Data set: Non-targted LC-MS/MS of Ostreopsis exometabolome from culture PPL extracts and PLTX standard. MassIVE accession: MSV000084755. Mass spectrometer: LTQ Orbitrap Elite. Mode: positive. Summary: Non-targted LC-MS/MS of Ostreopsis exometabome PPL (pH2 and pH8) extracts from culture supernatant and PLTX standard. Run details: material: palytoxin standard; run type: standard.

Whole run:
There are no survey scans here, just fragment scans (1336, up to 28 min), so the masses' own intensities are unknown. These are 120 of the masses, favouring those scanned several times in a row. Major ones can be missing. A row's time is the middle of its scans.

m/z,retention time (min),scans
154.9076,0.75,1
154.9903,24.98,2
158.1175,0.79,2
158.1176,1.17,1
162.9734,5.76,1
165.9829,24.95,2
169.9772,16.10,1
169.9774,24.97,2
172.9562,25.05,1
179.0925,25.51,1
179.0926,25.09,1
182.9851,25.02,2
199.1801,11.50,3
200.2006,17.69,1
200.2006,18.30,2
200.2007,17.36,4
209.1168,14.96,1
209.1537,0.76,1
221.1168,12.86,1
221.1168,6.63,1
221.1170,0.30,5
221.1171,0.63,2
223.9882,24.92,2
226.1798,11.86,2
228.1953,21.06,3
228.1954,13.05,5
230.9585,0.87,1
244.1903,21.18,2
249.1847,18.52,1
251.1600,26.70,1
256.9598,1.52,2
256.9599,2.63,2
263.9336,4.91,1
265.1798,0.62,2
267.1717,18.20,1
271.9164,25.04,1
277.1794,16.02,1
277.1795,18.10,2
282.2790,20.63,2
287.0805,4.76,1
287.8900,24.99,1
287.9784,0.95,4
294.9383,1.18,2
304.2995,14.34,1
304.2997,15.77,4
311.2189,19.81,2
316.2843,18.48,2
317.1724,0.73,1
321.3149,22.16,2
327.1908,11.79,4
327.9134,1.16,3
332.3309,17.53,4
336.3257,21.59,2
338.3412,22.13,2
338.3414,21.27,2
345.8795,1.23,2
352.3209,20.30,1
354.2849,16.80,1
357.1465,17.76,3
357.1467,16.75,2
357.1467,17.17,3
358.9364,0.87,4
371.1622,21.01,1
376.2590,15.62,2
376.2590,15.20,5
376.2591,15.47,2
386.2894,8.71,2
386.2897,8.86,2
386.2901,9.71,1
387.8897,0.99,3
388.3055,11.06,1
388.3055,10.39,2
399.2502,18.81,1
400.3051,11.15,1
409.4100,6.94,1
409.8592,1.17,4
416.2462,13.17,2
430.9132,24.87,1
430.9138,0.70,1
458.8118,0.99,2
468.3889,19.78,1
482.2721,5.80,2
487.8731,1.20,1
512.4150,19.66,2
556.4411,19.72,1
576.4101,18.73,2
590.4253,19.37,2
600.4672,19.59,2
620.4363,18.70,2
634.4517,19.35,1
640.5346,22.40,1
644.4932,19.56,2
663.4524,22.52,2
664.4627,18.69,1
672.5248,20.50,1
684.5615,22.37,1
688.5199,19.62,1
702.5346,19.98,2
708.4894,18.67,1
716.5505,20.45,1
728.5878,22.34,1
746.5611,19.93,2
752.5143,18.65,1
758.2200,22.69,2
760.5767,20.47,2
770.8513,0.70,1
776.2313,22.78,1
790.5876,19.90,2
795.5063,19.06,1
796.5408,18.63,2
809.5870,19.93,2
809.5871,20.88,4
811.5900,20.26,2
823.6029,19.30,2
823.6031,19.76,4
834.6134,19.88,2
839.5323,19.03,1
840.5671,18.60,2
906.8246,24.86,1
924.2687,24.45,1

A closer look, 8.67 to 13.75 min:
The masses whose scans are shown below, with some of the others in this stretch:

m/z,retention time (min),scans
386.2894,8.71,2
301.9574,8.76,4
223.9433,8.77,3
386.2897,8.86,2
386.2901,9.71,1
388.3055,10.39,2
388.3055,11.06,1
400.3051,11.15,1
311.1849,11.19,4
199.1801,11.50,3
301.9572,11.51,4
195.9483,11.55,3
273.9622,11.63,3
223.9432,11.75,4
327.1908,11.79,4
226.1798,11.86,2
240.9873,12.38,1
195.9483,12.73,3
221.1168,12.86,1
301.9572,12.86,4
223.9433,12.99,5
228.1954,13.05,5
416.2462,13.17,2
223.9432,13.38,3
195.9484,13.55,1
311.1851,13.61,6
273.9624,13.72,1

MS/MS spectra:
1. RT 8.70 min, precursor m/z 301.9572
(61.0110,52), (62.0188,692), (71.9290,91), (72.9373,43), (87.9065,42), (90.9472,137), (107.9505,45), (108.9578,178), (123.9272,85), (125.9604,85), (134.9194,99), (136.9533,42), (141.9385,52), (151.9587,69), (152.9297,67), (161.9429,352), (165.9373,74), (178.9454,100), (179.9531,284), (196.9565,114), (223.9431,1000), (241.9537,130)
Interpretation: Likely inorganic or metal-containing ion. (p = 0.80)

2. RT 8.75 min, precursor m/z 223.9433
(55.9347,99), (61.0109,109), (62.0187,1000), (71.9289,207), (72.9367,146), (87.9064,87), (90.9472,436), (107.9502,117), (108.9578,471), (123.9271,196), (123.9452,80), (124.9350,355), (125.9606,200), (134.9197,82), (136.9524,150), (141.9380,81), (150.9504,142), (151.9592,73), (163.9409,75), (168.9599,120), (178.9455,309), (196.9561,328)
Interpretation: Likely inorganic or metal-containing ion. (p = 0.80)

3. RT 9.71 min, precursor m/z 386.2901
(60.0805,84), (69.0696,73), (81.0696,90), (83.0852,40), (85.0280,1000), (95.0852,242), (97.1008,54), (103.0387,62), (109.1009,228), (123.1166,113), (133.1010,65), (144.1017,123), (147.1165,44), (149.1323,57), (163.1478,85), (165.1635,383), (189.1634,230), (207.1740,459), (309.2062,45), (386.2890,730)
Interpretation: Fragments: 207.1740 C14H23O+, 165.1635 C12H21+, 85.0280 C4H5O2+. acylcarnitine; CAR 14:1;O; C21H39NO5; [M+H]+.

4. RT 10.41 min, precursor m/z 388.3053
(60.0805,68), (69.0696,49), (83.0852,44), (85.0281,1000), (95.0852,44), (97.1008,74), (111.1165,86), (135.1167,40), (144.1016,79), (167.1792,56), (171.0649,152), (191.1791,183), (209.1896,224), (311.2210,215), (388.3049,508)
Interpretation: Assigned product ions: 311.2210 C18H31O4+, 209.1896 C14H25O+, 85.0281 C4H5O2+. Fragments are those of a acylcarnitine. Mass fits CAR 14:0;O, C21H41NO5, as [M+H]+.

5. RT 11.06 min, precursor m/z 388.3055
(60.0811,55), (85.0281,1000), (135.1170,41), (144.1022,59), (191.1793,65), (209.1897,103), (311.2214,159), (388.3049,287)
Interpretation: Assigned product ions: 311.2214 C18H31O4+, 85.0281 C4H5O2+. CAR 14:0;O, C21H41NO5, [M+H]+; acylcarnitine by its class-specific fragments.

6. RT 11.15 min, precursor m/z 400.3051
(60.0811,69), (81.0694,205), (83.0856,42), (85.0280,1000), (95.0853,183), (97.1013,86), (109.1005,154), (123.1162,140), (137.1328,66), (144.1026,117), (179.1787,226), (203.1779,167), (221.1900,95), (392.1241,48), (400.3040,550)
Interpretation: Fragments: 179.1787 C13H23+, 95.0853 C7H11+, 85.0280 C4H5O2+, 81.0694 C6H9+. [M+H]+ of CAR 15:1;O, C22H41NO5 (rule-based lipid annotation).

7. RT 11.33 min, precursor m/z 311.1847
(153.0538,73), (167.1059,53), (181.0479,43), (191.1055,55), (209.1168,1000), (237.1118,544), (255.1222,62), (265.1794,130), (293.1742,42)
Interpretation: Assigned product ions: 265.1794 C16H25O3+, 237.1118 C13H17O4+, 209.1168 C12H17O3+, 153.0538 C8H9O3+. Likely formula C17H26O5 ([M+H]+, ion C17H27O5+). (p = 0.82)

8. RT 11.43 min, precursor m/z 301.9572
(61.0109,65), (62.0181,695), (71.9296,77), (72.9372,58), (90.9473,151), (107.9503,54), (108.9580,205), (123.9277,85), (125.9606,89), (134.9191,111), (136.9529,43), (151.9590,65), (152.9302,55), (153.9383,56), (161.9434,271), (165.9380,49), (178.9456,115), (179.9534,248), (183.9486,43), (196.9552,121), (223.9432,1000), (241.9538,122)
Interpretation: Likely inorganic or metal-containing ion. (p = 0.80)

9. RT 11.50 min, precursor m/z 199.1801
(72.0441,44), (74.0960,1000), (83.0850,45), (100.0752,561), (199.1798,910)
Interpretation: Peaks explained: 100.0752 C5H10NO+, 83.0850 C6H11+, 74.0960 C4H12N+, 72.0441 C3H6NO+. Likely formula C11H22N2O ([M+H]+, ion C11H23N2O+). (p = 0.94). Class: Organic carbonic acids and derivatives.
Ranked candidates for C11H22N2O [M+H]+: 3-cyclohexyl-1,1-diethylurea, CCN(CC)C(=O)NC1CCCCC1: 0.20; other: 0.80

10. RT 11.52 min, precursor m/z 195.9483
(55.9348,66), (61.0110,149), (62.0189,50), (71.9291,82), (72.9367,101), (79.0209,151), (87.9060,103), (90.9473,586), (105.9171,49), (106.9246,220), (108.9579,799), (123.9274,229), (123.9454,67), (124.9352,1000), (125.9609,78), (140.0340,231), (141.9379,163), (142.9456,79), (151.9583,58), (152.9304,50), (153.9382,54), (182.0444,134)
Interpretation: Likely inorganic or metal-containing ion. (p = 0.80)

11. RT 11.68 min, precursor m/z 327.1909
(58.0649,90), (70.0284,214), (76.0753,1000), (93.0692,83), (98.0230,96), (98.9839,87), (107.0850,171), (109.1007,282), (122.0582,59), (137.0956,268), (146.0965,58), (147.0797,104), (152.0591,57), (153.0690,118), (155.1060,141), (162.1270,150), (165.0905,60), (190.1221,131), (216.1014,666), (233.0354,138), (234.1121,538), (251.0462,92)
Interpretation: Ranked ion formulas (unconfirmed): C16H27N2O5+ 0.64. Top candidate: [M+H]+ of C16H26N2O5. Under C16H27N2O5+: fragment formulas: 234.1121 C13H16NO3+, 216.1014 C13H14NO2+, 109.1007 C8H13+, 76.0753 C3H10NO+.

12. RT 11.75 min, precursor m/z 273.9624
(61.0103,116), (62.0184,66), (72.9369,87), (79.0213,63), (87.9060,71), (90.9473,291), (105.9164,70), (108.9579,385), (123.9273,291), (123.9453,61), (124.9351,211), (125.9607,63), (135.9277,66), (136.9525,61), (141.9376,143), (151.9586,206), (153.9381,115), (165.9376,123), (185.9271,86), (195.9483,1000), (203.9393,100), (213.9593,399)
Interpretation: Likely inorganic or metal-containing ion. (p = 0.80)

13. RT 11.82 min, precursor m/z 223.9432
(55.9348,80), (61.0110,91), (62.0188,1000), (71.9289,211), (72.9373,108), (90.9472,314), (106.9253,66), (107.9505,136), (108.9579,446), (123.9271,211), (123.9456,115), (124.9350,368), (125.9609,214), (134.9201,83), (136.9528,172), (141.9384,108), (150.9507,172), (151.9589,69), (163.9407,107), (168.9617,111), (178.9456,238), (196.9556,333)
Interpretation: Likely inorganic or metal-containing ion. (p = 0.80)

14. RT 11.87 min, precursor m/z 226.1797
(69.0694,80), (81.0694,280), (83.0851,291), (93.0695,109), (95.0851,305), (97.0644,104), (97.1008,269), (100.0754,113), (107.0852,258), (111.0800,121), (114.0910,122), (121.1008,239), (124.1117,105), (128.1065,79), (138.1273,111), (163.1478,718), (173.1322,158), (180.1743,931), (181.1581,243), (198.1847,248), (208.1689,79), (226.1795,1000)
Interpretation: Fragments: 180.1743 C12H22N+, 163.1478 C12H19+. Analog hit: Brassylic acid | O=C(O)CCCCCCCCCCCC(=O)O | [M+H-H2O]+ | delta -0.9840 | +HN -O. That gives C13H24NO2+. Treat the relationship as a lead only.

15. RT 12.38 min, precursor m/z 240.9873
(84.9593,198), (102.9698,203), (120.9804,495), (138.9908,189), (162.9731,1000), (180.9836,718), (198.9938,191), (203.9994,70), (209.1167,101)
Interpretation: Likely inorganic or metal-containing ion. (p = 0.80)

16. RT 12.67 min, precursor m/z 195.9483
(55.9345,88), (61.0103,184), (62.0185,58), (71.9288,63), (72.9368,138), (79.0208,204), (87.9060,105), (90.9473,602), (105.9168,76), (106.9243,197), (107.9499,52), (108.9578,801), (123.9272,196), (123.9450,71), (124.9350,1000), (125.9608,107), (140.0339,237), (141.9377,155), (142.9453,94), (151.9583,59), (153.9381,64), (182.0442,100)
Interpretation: Likely inorganic or metal-containing ion. (p = 0.80)

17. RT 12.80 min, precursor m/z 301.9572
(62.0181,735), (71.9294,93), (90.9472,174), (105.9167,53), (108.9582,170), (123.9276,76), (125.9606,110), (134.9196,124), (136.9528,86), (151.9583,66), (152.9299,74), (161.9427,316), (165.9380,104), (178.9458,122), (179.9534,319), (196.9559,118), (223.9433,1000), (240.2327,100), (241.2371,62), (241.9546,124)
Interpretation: Likely inorganic or metal-containing ion. (p = 0.80)

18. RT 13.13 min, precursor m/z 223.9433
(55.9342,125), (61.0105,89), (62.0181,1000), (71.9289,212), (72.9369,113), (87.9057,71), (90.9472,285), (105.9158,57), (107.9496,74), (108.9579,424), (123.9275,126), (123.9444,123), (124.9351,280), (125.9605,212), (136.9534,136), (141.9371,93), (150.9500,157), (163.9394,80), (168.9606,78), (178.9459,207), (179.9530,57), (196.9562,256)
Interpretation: Likely inorganic or metal-containing ion. (p = 0.80)

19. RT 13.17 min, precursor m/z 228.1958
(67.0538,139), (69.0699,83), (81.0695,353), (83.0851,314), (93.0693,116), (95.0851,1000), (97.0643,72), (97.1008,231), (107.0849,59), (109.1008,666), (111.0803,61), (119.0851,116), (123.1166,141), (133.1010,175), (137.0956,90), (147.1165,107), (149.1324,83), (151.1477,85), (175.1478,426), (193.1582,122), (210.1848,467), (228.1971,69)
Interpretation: Fragment formulas: 210.1848 C13H24NO+, 175.1478 C13H19+, 109.1008 C8H13+, 95.0851 C7H11+, 83.0851 C6H11+, 81.0695 C6H9+. Ion formula C13H26NO2+; adduct and structure open. (p = 1.00) Class: Fatty Acyls.

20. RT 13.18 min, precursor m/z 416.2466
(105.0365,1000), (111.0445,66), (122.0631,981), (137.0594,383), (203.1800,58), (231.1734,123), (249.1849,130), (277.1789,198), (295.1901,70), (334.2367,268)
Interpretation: Ranked ion formulas (unconfirmed): C21H38NO5S+ 0.52. Top candidate: [M+H]+ of C21H37NO5S. Under C21H38NO5S+: assigned ions: 334.2367 C20H32NO3+, 277.1789 C17H25O3+, 249.1849 C16H25O2+, 137.0594 C8H9O2+, 122.0631 C4H12NOS+, 105.0365 C4H9OS+.

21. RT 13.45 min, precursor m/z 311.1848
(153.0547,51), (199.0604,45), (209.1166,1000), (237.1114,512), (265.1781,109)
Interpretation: Fragments: 265.1781 C16H25O3+, 237.1114 C13H17O4+, 209.1166 C12H17O3+, 153.0547 C8H9O3+. Likely formula C17H26O5 ([M+H]+, ion C17H27O5+). (p = 0.81)

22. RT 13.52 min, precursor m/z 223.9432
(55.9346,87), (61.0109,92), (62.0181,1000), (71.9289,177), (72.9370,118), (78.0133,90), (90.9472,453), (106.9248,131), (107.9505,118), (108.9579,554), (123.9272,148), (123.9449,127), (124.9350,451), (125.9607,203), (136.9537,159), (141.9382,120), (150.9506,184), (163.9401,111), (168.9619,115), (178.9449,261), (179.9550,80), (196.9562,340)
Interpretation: Likely inorganic or metal-containing ion. (p = 0.80)

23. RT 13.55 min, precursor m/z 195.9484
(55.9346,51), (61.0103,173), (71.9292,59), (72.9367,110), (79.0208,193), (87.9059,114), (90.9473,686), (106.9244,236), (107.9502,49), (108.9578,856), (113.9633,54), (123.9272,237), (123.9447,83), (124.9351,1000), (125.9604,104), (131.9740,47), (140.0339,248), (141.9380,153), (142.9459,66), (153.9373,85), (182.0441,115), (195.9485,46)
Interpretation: Likely inorganic or metal-containing ion. (p = 0.80)

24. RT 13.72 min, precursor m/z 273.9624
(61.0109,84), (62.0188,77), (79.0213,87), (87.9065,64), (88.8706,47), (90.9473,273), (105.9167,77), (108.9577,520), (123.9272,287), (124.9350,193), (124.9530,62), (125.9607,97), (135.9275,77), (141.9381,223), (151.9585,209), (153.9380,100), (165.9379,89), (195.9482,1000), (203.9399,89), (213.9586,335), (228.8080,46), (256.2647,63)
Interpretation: Likely inorganic or metal-containing ion. (p = 0.80)

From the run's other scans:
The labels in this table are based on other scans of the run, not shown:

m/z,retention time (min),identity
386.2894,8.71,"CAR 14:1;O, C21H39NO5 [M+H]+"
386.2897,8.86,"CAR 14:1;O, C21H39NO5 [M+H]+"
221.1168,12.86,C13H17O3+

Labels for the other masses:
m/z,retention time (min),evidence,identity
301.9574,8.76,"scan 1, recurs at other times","probably an inorganic or metal-containing ion (perhaps background, or a peak's tail)"
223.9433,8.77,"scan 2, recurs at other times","probably an inorganic or metal-containing ion (perhaps background, or a peak's tail)"
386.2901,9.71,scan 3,"CAR 14:1;O, C21H39NO5 [M+H]+"
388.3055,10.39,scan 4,"CAR 14:0;O, C21H41NO5 [M+H]+"
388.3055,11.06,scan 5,"CAR 14:0;O, C21H41NO5 [M+H]+"
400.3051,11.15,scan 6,"CAR 15:1;O, C22H41NO5 [M+H]+"
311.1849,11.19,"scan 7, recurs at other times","probably C17H26O5 [M+H]+ (perhaps background, or a peak's tail)"
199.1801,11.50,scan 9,probably C11H22N2O [M+H]+
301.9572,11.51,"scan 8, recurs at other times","probably an inorganic or metal-containing ion (perhaps background, or a peak's tail)"
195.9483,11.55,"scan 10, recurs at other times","probably an inorganic or metal-containing ion (perhaps background, or a peak's tail)"
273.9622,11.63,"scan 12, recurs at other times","probably an inorganic or metal-containing ion (perhaps background, or a peak's tail)"
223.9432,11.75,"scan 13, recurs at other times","probably an inorganic or metal-containing ion (perhaps background, or a peak's tail)"
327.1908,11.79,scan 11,unlabelled
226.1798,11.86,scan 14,C13H24NO2+
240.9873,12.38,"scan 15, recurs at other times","probably an inorganic or metal-containing ion (perhaps background, or a peak's tail)"
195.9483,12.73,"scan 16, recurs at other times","probably an inorganic or metal-containing ion (perhaps background, or a peak's tail)"
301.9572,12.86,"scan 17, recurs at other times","probably an inorganic or metal-containing ion (perhaps background, or a peak's tail)"
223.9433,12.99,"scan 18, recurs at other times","probably an inorganic or metal-containing ion (perhaps background, or a peak's tail)"
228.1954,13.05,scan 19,C13H26NO2+
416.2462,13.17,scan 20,unlabelled
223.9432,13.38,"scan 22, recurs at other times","probably an inorganic or metal-containing ion (perhaps background, or a peak's tail)"
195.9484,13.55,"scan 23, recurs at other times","probably an inorganic or metal-containing ion (perhaps background, or a peak's tail)"
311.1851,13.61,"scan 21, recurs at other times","probably C17H26O5 [M+H]+ (perhaps background, or a peak's tail)"
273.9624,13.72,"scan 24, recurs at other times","probably an inorganic or metal-containing ion (perhaps background, or a peak's tail)"